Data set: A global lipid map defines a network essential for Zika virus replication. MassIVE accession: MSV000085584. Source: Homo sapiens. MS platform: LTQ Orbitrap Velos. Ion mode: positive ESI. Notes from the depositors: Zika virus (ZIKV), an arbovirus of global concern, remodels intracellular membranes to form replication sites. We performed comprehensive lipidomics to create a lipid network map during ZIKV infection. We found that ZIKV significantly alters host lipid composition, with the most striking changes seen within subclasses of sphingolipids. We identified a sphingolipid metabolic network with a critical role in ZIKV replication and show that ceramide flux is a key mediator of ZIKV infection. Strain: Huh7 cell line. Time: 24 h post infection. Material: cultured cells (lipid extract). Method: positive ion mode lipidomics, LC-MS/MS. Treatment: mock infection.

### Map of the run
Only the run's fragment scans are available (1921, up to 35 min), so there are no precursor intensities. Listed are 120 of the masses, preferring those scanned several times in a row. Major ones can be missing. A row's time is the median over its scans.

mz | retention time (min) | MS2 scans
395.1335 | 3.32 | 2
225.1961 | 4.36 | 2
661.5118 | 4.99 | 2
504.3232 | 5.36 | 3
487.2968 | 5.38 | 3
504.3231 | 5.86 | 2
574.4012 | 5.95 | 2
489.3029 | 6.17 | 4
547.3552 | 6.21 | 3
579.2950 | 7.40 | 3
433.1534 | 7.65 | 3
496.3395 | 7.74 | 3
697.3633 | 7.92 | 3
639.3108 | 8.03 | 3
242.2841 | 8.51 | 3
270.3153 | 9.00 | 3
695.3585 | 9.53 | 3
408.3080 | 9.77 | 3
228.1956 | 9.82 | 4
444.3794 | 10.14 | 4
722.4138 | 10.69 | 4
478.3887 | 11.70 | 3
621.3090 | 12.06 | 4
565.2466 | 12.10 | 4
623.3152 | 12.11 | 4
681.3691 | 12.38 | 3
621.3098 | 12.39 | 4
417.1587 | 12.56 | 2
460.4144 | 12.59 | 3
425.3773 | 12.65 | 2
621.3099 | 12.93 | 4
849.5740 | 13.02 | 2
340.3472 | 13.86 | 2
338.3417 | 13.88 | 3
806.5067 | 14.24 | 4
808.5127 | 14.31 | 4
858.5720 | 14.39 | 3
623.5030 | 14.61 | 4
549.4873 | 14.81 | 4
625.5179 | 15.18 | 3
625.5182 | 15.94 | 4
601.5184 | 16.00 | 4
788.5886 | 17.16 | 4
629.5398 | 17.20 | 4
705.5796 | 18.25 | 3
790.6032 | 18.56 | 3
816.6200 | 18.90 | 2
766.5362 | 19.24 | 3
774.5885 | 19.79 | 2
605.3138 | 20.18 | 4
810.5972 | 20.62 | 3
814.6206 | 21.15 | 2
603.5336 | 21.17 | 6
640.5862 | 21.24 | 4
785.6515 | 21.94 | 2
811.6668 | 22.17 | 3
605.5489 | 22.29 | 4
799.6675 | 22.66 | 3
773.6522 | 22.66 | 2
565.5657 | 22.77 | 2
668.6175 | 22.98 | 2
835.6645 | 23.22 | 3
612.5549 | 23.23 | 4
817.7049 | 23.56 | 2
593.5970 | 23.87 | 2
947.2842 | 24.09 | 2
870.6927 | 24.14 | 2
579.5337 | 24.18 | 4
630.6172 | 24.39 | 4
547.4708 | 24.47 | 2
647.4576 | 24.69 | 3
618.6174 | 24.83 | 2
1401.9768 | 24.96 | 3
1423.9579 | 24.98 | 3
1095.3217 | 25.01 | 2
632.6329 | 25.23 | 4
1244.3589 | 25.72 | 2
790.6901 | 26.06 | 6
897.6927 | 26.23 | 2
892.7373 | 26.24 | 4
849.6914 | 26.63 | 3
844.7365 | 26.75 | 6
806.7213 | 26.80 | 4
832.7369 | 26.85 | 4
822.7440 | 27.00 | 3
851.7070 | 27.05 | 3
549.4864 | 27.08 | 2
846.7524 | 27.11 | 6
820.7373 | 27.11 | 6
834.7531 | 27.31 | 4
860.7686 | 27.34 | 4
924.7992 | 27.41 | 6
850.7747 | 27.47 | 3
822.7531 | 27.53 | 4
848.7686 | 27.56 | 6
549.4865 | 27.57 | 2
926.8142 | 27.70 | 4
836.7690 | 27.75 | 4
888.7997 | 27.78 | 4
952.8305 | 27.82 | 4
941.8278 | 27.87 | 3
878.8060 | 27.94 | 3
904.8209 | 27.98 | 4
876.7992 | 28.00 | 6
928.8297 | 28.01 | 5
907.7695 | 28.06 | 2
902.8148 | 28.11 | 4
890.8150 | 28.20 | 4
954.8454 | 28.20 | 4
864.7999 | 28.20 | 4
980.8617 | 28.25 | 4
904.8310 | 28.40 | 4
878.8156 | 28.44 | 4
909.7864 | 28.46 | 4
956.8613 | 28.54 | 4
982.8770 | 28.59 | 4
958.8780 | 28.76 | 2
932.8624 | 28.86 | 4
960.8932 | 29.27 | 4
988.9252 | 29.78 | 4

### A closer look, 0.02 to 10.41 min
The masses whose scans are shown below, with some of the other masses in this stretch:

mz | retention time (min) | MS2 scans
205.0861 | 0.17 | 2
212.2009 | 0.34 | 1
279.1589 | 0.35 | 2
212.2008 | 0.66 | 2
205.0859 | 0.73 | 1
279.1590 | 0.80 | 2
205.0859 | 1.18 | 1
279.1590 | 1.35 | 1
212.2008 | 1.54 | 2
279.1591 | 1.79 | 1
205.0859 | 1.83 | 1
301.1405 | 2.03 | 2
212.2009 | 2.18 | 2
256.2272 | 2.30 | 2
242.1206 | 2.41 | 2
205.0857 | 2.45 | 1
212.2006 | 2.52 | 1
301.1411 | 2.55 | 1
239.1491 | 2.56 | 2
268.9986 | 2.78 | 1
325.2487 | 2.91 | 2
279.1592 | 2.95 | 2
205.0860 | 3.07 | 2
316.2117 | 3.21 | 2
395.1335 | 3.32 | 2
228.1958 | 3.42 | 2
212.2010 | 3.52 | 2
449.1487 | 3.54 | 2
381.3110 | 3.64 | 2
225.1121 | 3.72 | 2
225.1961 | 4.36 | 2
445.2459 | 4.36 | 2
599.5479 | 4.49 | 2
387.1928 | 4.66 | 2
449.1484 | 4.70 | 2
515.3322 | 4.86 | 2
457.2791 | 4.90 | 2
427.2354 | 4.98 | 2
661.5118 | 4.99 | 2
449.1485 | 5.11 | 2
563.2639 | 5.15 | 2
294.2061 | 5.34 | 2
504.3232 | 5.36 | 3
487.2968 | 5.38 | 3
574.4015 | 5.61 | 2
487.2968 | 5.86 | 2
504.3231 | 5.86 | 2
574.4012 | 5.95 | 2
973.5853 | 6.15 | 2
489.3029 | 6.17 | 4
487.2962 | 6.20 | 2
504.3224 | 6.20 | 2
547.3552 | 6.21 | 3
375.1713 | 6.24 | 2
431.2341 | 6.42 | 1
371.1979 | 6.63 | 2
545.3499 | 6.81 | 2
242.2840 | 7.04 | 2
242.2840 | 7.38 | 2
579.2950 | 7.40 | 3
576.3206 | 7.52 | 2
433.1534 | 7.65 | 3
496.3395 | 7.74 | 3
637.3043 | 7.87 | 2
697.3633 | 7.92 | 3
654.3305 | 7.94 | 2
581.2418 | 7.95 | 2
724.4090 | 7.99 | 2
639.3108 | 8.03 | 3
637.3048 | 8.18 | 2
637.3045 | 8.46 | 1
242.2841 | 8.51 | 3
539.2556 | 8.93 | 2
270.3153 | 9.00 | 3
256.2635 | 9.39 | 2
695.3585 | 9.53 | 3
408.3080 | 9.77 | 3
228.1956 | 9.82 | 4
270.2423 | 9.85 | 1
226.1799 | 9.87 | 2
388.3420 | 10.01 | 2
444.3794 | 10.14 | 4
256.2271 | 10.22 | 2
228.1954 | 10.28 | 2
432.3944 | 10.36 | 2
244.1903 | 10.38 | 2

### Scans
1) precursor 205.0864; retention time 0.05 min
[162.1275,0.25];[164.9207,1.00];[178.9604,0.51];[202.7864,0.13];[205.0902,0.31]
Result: Likely inorganic or metal-containing ion. A better scan would help confirm this.

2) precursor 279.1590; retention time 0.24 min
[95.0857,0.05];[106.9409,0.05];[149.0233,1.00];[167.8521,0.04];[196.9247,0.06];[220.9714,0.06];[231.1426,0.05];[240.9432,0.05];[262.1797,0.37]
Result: C16H23O4+; most likely C16H22O4 as [M+H]+. No structure assigned. Likely class: Benzene and substituted derivatives.
Peak assignments: 95.0857 C7H11+ | 149.0233 C8H5O3+

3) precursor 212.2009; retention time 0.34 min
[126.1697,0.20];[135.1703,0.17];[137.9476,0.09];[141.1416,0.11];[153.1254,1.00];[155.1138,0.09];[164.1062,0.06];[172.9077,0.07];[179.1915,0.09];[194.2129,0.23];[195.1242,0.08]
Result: Ion formula probably C13H26NO+. A better scan would help confirm this. Some main peaks are unassigned, so the spectrum may be mixed.

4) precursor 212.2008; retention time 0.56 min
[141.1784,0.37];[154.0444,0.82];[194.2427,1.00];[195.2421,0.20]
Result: Ion formula probably C13H26NO+. Some main peaks are unassigned, so the spectrum may be mixed.

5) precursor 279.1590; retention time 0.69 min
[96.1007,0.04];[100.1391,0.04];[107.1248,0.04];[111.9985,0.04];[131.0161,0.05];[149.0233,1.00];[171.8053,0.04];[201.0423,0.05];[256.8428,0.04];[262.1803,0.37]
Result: Ion formula probably C16H23O4+. Likely class: Benzene and substituted derivatives.
Candidates for C16H22O4 [M+H]+, with the chance of each: 15% Diisobutyl phthalate, CC(C)COC(=O)c1ccccc1C(=O)OCC(C)C | 85% other
Peak assignments: 149.0233 C8H5O3+

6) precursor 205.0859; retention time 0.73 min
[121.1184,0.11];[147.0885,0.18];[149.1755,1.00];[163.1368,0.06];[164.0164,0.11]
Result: Likely inorganic or metal-containing ion. A better scan would help confirm this.

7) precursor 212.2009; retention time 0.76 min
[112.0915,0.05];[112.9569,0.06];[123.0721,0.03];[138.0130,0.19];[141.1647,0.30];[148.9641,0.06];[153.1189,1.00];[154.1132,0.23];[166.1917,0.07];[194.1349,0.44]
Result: Ion formula probably C13H26NO+. A better scan would help confirm this. Some main peaks are unassigned, so the spectrum may be mixed.

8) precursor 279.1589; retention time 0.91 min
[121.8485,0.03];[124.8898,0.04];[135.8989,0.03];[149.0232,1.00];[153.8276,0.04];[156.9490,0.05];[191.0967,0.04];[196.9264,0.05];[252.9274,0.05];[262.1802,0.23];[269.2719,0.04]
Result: C16H23O4+; most likely C16H22O4 as [M+H]+. No structure assigned.
Peak assignments: 149.0232 C8H5O3+

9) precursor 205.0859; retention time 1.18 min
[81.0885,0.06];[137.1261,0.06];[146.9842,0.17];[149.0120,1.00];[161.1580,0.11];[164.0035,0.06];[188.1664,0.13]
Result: Likely inorganic or metal-containing ion. A better scan would help confirm this.

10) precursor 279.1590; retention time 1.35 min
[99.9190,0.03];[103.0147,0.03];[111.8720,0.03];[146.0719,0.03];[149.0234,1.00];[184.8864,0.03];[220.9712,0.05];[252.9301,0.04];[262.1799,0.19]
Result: C16H23O4+; most likely C16H22O4 as [M+H]+. No structure assigned. Likely class: Benzene and substituted derivatives. A better scan would help confirm this.
Candidates for C16H22O4 [M+H]+, with the chance of each: 22% Dibutyl phthalate, CCCCOC(=O)c1ccccc1C(=O)OCCCC | 4% Diisobutyl phthalate, CC(C)COC(=O)c1ccccc1C(=O)OCC(C)C | 4% Octyl hydrogen phthalate, CCCCCCCCOC(=O)c1ccccc1C(=O)O | 70% other
Peak assignments: 149.0234 C8H5O3+

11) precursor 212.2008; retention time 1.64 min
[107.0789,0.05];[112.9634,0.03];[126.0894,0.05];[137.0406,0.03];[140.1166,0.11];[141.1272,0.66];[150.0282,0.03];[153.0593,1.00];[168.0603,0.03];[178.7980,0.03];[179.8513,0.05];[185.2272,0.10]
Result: Ion formula probably C13H26NO+. A better scan would help confirm this. Some main peaks are unassigned, so the spectrum may be mixed.

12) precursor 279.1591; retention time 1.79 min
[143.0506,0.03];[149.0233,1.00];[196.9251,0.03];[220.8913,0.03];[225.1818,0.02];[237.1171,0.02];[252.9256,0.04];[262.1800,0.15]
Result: C16H23O4+; most likely C16H22O4 as [M+H]+. No structure assigned. Likely class: Benzene and substituted derivatives. A better scan would help confirm this.
Peak assignments: 149.0233 C8H5O3+

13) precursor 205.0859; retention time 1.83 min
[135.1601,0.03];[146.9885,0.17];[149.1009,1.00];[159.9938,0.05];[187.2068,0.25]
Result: Likely inorganic or metal-containing ion. A better scan would help confirm this.

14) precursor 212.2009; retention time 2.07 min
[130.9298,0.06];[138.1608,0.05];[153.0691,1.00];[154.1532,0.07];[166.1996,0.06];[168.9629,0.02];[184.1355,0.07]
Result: Ion formula probably C13H26NO+. A better scan would help confirm this. Some main peaks are unassigned, so the spectrum may be mixed.

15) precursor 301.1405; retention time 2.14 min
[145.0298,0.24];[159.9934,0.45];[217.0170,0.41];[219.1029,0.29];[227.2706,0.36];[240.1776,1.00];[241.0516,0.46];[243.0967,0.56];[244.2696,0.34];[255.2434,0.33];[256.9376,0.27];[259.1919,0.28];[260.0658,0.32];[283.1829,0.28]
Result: The ion is C16H22NaO4+. This ion alone may not settle the call. Some main peaks are unassigned, so the spectrum may be mixed.

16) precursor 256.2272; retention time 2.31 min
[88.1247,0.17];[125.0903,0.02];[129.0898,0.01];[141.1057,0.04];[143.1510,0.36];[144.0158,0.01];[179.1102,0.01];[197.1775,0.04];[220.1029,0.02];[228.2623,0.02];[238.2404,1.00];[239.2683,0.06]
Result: Ion formula probably C15H30NO2+. A better scan would help confirm this. Some main peaks are unassigned, so the spectrum may be mixed.

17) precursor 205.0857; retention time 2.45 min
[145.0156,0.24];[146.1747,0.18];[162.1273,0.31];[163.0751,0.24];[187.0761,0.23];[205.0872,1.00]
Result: Ion formula probably C12H13O3+.

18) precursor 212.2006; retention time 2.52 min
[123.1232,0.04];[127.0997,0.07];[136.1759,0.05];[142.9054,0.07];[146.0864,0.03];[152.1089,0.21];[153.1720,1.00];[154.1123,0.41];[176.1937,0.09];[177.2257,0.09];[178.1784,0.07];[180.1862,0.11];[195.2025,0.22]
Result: Ion formula probably C13H26NO+. A better scan would help confirm this. Some main peaks are unassigned, so the spectrum may be mixed.

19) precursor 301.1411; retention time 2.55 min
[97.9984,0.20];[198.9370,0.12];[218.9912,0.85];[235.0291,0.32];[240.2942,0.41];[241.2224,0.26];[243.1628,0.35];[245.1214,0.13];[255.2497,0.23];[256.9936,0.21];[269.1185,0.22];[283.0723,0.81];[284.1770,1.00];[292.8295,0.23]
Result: Ion formula probably C16H22NaO4+. This ion alone may not settle the call. Some main peaks are unassigned, so the spectrum may be mixed.

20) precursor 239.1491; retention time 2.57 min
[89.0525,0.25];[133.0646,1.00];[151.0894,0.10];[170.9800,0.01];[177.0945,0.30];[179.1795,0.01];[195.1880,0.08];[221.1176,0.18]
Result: The ion is C10H23O6+. A better scan would help confirm this. Some main peaks are unassigned, so the spectrum may be mixed.

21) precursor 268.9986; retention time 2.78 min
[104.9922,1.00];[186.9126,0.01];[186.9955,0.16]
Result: Probably not a sample metabolite as such: salt cluster ion, C6H9O6Na4+. A better scan would help confirm this.

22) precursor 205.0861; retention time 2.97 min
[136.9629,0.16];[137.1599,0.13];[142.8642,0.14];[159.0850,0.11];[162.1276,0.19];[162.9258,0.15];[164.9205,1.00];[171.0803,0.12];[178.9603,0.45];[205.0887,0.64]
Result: Likely inorganic or metal-containing ion.

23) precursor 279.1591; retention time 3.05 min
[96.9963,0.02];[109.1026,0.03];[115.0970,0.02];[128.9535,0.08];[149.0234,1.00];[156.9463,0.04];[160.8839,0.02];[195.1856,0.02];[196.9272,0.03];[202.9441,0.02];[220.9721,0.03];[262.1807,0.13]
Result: C16H23O4+; most likely C16H22O4 as [M+H]+. No structure assigned. Likely class: Benzene and substituted derivatives. A better scan would help confirm this.
Candidates for C16H22O4 [M+H]+, with the chance of each: 29% Dibutyl phthalate, CCCCOC(=O)c1ccccc1C(=O)OCCCC | 9% Diisobutyl phthalate, CC(C)COC(=O)c1ccccc1C(=O)OCC(C)C | 6% MEHP, CCCCC(CC)COC(=O)c1ccccc1C(=O)O | 4% Octyl hydrogen phthalate, CCCCCCCCOC(=O)c1ccccc1C(=O)O | 52% other
Peak assignments: 149.0234 C8H5O3+

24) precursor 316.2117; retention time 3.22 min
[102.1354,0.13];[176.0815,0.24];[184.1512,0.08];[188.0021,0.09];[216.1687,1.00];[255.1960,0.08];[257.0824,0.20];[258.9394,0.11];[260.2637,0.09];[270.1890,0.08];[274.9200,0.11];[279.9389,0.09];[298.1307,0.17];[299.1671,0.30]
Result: Ion formula probably C16H30NO5+. A better scan would help confirm this. Some main peaks are unassigned, so the spectrum may be mixed.

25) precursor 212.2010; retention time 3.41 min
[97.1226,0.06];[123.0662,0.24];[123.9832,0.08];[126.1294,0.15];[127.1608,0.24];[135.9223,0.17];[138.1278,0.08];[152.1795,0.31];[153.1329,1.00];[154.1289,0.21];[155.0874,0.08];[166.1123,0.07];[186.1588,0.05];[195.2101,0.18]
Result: Neutral losses: C2H4O2 to 152.1795. Fragments with one fitting formula: 138.1278 C9H16N+.

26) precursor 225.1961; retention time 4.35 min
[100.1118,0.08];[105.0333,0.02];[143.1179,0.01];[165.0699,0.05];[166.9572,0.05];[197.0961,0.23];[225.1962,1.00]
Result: Fragments with one fitting formula: 143.1179 C7H15N2O+, 100.1118 C6H14N+.

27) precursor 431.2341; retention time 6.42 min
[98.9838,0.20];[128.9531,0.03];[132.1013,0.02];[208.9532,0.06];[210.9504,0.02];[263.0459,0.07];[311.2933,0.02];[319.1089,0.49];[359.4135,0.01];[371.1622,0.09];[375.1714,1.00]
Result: Neutral losses: C4H8 to 375.1714. Tentative formulas, best first: C25H36O4P+, score 0.24.

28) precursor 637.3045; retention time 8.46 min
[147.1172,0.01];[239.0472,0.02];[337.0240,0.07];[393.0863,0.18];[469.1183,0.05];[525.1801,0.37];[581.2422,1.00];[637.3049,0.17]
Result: Neutral losses: C4H8 to 581.2422. Tentative formulas, best first: C29H49O15+, score 0.77; C28H46N4NaO11+, score 0.18. Top candidate: [M+H]+ of C29H48O15. If C29H49O15+: fragment formulas: 581.2422 C25H41O15+, 525.1801 C21H33O15+, 469.1183 C17H25O15+, 393.0863 C11H21O15+.

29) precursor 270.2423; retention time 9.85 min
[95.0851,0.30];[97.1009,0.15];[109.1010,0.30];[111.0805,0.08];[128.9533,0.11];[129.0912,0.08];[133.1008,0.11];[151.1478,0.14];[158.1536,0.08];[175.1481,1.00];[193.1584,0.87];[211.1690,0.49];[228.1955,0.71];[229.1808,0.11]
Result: The ion is C16H32NO2+.
Peak assignments: 95.0851 C7H11+ | 97.1009 C7H13+ | 109.1010 C8H13+ | 111.0805 C7H11O+ | 129.0912 C7H13O2+ | 133.1008 C10H13+ | 151.1478 C11H19+ | 158.1536 C9H20NO+ | 175.1481 C13H19+ | 193.1584 C13H21O+ | 211.1690 C13H23O2+ (loss of C3H9N) | 228.1955 C13H26NO2+ (loss of C3H6)

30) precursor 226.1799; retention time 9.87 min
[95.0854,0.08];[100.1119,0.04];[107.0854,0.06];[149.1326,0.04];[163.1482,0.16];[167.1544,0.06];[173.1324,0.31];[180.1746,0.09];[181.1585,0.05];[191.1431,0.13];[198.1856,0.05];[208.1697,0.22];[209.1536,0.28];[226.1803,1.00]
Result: The ion is C13H24NO2+.
Peak assignments: 95.0854 C7H11+ | 100.1119 C6H14N+ | 107.0854 C8H11+ | 149.1326 C11H17+ (loss of C2H7NO2) | 163.1482 C12H19+ (loss of CH5NO2) | 173.1324 C13H17+ (loss of 2 H2O + NH3) | 180.1746 C12H22N+ (loss of CH2O2) | 181.1585 C12H21O+ (loss of CH3NO) | 191.1431 C13H19O+ (loss of H2O + NH3) | 198.1856 C12H24NO+ (loss of CO) | 208.1697 C13H22NO+ (loss of H2O) | 209.1536 C13H21O2+ (loss of NH3) | 226.1803 precursor

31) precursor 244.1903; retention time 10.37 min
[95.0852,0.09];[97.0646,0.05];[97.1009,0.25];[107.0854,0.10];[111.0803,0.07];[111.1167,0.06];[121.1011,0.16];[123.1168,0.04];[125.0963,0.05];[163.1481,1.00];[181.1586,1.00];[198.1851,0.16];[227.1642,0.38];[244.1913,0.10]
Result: The ion is C13H26NO3+.
Peak assignments: 95.0852 C7H11+ | 97.0646 C6H9O+ | 97.1009 C7H13+ | 107.0854 C8H11+ | 111.0803 C7H11O+ | 111.1167 C8H15+ | 121.1011 C9H13+ | 125.0963 C8H13O+ | 163.1481 C12H19+ | 181.1586 C12H21O+ (loss of CH5NO2) | 198.1851 C12H24NO+ (loss of CH2O2) | 227.1642 C13H23O3+ (loss of NH3) | 244.1913 precursor

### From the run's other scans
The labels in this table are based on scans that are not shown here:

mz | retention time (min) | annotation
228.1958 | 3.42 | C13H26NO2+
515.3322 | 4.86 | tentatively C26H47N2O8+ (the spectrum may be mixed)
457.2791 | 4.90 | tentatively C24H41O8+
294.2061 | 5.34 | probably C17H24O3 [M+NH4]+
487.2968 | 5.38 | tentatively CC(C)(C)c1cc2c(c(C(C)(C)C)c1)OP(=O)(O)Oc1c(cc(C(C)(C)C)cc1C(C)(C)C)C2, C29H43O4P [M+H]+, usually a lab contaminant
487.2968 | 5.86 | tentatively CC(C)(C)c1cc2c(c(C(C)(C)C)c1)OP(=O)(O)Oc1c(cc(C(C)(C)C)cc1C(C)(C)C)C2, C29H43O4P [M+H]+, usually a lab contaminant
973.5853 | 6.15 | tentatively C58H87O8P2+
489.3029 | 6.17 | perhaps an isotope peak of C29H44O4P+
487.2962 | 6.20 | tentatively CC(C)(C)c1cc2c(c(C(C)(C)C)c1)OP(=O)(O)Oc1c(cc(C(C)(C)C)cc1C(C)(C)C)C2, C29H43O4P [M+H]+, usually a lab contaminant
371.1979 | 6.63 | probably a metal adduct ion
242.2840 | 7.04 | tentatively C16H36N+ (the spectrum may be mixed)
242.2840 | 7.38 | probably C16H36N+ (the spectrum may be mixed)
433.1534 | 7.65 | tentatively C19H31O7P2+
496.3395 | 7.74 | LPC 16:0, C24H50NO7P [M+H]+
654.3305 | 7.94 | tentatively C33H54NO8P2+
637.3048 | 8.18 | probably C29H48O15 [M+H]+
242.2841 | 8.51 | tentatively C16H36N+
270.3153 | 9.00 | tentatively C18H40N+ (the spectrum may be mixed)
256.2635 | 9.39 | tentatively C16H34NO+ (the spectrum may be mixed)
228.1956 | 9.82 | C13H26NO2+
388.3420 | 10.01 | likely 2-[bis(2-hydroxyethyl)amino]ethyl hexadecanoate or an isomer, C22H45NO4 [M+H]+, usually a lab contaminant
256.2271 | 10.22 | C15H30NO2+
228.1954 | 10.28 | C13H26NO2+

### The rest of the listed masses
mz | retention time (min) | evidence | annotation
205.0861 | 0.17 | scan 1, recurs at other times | probably an inorganic or metal-containing ion (perhaps background, or a peak's tail)
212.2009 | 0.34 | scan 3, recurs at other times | tentatively C13H26NO+ (the spectrum may be mixed) (perhaps background, or a peak's tail)
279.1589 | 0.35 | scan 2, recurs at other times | probably C16H22O4 [M+H]+ (perhaps background, or a peak's tail)
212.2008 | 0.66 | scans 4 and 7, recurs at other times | tentatively C13H26NO+ (the spectrum may be mixed) (perhaps background, or a peak's tail)
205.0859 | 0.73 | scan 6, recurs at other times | probably an inorganic or metal-containing ion (perhaps background, or a peak's tail)
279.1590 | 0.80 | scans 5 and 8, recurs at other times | probably C16H22O4 [M+H]+ (perhaps background, or a peak's tail)
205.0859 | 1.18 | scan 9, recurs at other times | probably an inorganic or metal-containing ion (perhaps background, or a peak's tail)
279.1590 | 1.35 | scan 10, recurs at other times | probably C16H22O4 [M+H]+ (perhaps background, or a peak's tail)
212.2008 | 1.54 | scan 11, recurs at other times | tentatively C13H26NO+ (the spectrum may be mixed) (perhaps background, or a peak's tail)
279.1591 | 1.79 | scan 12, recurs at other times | probably C16H22O4 [M+H]+ (perhaps background, or a peak's tail)
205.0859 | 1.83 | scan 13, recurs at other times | probably an inorganic or metal-containing ion (perhaps background, or a peak's tail)
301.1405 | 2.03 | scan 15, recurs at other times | probably C16H22NaO4+ (the spectrum may be mixed) (perhaps background, or a peak's tail)
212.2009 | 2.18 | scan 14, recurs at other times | tentatively C13H26NO+ (the spectrum may be mixed) (perhaps background, or a peak's tail)
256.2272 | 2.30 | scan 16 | tentatively C15H30NO2+ (the spectrum may be mixed)
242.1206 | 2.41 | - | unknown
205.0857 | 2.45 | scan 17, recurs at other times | tentatively C12H13O3+ (perhaps background, or a peak's tail)
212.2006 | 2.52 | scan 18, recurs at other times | tentatively C13H26NO+ (the spectrum may be mixed) (perhaps background, or a peak's tail)
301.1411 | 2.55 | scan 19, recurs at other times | tentatively C16H22NaO4+ (the spectrum may be mixed) (perhaps background, or a peak's tail)
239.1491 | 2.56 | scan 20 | probably C10H23O6+ (the spectrum may be mixed)
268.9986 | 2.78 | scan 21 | probably a salt cluster ion
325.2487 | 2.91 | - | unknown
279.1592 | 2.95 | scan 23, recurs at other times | probably C16H22O4 [M+H]+ (perhaps background, or a peak's tail)
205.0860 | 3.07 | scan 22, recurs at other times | probably an inorganic or metal-containing ion (perhaps background, or a peak's tail)
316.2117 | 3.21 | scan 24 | tentatively C16H30NO5+ (the spectrum may be mixed)
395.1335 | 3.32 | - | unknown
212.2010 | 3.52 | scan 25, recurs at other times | unknown (perhaps background, or a peak's tail)
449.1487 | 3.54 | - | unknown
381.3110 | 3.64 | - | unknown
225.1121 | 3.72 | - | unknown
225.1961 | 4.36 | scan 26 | unknown
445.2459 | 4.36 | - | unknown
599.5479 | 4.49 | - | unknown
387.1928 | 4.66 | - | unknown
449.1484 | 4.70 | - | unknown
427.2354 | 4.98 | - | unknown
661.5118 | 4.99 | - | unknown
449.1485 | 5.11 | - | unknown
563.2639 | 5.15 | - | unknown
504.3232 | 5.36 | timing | probably [M+NH4]+ of the molecule that gives 487.2968 (C29H43O4P), usually a lab contaminant
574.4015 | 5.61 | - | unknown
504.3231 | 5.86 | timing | probably [M+NH4]+ of the molecule that gives 487.2968 (C29H43O4P), usually a lab contaminant
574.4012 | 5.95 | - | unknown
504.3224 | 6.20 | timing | probably [M+NH4]+ of the molecule that gives 487.2962 (C29H43O4P), usually a lab contaminant
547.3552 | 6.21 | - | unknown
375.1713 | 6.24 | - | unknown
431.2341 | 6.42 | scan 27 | unknown
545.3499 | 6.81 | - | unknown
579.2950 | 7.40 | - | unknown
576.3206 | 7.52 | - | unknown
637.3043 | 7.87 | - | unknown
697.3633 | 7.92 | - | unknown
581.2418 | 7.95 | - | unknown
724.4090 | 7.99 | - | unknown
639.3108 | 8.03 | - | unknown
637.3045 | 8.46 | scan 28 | unknown
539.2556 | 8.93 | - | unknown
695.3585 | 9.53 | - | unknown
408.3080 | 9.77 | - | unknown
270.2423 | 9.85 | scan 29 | C16H32NO2+
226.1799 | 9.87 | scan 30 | C13H24NO2+
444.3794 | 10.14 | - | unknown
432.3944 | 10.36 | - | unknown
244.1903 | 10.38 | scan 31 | C13H26NO3+

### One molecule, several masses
- At 5.38 min, 2 masses probably come from one molecule, tentatively CC(C)(C)c1cc2c(c(C(C)(C)C)c1)OP(=O)(O)Oc1c(cc(C(C)(C)C)cc1C(C)(C)C)C2 (C29H43O4P), usually a lab contaminant: 487.2968 [M+H]+ and 504.3232 [M+NH4]+.
- At 5.86 min, 2 masses probably come from one molecule, tentatively CC(C)(C)c1cc2c(c(C(C)(C)C)c1)OP(=O)(O)Oc1c(cc(C(C)(C)C)cc1C(C)(C)C)C2 (C29H43O4P), usually a lab contaminant: 487.2968 [M+H]+ and 504.3231 [M+NH4]+.
- At 6.20 min, 2 masses probably come from one molecule, tentatively CC(C)(C)c1cc2c(c(C(C)(C)C)c1)OP(=O)(O)Oc1c(cc(C(C)(C)C)cc1C(C)(C)C)C2 (C29H43O4P), usually a lab contaminant: 487.2962 [M+H]+ and 504.3224 [M+NH4]+.